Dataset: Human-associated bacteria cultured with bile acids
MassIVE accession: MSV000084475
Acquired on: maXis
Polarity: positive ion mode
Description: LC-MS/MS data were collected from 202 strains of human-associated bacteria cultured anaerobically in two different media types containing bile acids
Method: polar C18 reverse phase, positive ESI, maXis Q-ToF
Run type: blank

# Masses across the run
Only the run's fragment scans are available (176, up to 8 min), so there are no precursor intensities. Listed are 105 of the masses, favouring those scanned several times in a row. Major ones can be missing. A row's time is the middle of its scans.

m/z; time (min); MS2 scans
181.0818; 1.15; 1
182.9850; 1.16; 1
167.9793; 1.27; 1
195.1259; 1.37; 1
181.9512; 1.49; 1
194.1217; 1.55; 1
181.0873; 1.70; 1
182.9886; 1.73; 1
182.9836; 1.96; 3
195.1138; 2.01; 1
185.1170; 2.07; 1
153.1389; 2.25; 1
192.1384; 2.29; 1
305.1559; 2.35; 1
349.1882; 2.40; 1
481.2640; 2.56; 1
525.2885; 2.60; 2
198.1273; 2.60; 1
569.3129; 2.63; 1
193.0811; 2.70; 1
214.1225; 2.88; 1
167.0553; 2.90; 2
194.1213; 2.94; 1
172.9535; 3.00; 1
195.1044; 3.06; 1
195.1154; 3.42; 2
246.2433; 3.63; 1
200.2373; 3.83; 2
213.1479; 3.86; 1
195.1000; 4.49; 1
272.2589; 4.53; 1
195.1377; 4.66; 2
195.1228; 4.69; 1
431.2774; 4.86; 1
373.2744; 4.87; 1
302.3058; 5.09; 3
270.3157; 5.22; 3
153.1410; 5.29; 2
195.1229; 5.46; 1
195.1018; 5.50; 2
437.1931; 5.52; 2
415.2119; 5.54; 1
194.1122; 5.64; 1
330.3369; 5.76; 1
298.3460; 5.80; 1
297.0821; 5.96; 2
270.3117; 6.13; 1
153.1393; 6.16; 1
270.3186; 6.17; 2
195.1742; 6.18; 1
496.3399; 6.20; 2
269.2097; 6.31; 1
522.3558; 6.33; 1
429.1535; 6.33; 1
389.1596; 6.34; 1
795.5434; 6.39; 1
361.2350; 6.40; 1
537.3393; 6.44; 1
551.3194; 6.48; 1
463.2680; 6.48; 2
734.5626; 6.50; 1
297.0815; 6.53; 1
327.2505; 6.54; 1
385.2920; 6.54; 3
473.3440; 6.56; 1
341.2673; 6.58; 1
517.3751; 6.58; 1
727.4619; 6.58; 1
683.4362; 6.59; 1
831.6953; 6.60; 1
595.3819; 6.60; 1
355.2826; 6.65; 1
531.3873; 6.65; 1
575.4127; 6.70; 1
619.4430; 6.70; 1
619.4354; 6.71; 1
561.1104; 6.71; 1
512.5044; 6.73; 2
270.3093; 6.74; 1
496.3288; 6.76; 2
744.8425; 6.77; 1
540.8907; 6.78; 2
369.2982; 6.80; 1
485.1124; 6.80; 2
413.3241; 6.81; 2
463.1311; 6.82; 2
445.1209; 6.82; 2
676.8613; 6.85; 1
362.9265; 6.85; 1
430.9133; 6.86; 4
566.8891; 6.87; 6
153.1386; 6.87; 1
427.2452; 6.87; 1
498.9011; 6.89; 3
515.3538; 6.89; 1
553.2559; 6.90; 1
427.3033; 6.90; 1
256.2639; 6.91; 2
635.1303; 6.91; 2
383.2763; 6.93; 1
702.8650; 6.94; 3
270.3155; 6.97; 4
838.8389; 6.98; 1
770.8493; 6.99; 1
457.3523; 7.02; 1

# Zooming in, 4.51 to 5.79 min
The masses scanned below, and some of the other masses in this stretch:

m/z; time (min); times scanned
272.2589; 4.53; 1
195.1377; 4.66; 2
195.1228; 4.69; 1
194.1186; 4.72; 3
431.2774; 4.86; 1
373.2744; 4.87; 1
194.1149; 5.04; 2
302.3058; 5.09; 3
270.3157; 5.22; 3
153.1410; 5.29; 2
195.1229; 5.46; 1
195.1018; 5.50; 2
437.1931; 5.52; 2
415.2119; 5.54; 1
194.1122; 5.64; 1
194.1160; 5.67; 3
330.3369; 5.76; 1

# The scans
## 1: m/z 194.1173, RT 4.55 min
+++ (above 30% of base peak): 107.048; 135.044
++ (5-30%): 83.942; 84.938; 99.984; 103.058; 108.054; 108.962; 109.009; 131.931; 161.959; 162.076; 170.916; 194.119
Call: Ion formula C11H16NO2+; adduct and structure open. This scan alone may not settle the call.

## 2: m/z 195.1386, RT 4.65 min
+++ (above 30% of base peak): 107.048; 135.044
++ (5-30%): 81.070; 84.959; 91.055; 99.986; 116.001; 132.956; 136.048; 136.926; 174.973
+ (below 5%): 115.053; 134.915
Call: Tentative composition C12H19O2+. This scan alone may not settle the call. Some main peaks are unassigned, so the spectrum may be mixed.

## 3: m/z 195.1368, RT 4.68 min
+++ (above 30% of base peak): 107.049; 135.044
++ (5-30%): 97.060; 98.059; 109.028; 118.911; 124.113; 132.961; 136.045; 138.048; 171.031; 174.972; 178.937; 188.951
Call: Tentative composition C12H19O2+. This scan alone may not settle the call. Some main peaks are unassigned, so the spectrum may be mixed.

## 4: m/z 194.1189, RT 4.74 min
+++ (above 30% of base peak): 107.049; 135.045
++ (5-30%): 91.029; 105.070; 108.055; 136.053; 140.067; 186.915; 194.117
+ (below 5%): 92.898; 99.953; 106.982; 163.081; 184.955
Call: Ion formula C11H16NO2+; adduct and structure open. This scan alone may not settle the call. Confidence 0.96.
Peaks: 105.070 C8H9+ (C3H7NO2 lost); 107.049 C7H7O+ (C4H9NO lost); 135.045 C8H7O2+ (C3H9N lost); 194.117 precursor
Candidates for C11H16NO2 [M]+, with the chance of each: (4-carboxyphenyl)methyl-trimethylazanium, C[N+](C)(C)Cc1ccc(C(=O)O)cc1 24%; none of these 76%

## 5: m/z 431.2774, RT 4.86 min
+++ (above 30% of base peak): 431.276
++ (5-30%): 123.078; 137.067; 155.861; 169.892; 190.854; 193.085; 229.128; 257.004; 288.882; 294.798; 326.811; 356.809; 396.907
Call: Ion formula C24H40NaO5+; adduct and structure open. This scan alone may not settle the call.

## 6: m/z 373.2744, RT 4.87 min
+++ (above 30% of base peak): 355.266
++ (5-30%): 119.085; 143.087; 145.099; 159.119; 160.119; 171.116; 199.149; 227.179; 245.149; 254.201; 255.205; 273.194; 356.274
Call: Ion formula C24H37O3+; adduct and structure open.

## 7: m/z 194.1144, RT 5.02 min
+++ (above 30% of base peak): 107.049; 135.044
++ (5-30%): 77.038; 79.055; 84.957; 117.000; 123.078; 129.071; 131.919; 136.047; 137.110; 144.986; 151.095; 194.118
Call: No confident formula. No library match.

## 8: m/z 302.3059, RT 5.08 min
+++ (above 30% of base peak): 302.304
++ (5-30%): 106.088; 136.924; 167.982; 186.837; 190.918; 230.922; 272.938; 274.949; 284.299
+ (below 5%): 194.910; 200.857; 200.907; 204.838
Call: Tentative composition C18H40NO2+.

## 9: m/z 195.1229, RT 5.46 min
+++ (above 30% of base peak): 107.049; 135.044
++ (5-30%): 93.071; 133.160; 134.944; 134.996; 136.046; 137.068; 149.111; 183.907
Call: Fragments with one fitting formula: 93.071 C7H9+. No confident formula. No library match.

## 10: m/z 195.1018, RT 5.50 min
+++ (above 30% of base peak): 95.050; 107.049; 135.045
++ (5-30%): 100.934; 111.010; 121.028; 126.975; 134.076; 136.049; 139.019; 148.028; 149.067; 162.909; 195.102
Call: C11H15O3+; most likely C11H14O3 as [M+H]+. No structure assigned. This scan alone may not settle the call. Confidence 0.75.
Peaks: 95.050 C6H7O+ (C5H8O2 lost); 107.049 C7H7O+ (C4H8O2 lost); 121.028 C7H5O2+ (C4H10O lost); 135.045 C8H7O2+ (C3H8O lost); 195.102 precursor

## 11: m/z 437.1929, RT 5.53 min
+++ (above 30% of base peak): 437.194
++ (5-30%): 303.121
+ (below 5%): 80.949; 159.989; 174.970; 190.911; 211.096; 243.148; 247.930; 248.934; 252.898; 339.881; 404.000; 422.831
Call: Tentative composition C24H30NaO6+.

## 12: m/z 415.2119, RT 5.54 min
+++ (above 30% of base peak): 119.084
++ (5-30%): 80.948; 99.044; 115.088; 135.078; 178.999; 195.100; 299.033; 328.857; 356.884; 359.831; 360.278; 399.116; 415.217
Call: Tentative composition C24H31O6+.

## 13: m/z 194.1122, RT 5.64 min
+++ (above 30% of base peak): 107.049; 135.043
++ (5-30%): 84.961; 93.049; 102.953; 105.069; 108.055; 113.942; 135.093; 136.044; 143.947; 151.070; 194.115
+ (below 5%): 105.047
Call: No confident formula. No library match.

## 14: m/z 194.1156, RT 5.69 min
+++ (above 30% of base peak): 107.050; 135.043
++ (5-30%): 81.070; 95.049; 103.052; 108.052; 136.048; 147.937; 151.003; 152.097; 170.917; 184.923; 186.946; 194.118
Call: Fragments with one fitting formula: 81.070 C6H9+. No confident formula. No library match.

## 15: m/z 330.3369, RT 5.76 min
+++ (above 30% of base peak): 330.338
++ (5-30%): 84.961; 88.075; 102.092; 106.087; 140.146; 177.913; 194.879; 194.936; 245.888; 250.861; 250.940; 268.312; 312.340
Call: Tentative composition C20H44NO2+.

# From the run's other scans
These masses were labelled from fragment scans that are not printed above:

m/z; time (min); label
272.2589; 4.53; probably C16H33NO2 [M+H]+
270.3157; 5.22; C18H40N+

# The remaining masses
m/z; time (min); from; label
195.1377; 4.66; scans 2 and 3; tentatively C12H19O2+ (the spectrum may be mixed)
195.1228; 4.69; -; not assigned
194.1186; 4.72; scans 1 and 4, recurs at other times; probably C11H16NO2+ (perhaps background, or a peak's tail)
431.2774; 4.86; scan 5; probably C24H40NaO5+
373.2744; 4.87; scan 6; probably C24H37O3+
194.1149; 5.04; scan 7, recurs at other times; not assigned (perhaps background, or a peak's tail)
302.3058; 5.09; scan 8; tentatively C18H40NO2+
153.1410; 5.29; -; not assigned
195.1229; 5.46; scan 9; not assigned
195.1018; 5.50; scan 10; probably C11H14O3 [M+H]+
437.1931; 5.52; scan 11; tentatively C24H30NaO6+
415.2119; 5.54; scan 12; tentatively C24H31O6+
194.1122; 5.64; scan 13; not assigned
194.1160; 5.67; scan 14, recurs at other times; not assigned (perhaps background, or a peak's tail)
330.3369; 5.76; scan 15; tentatively C20H44NO2+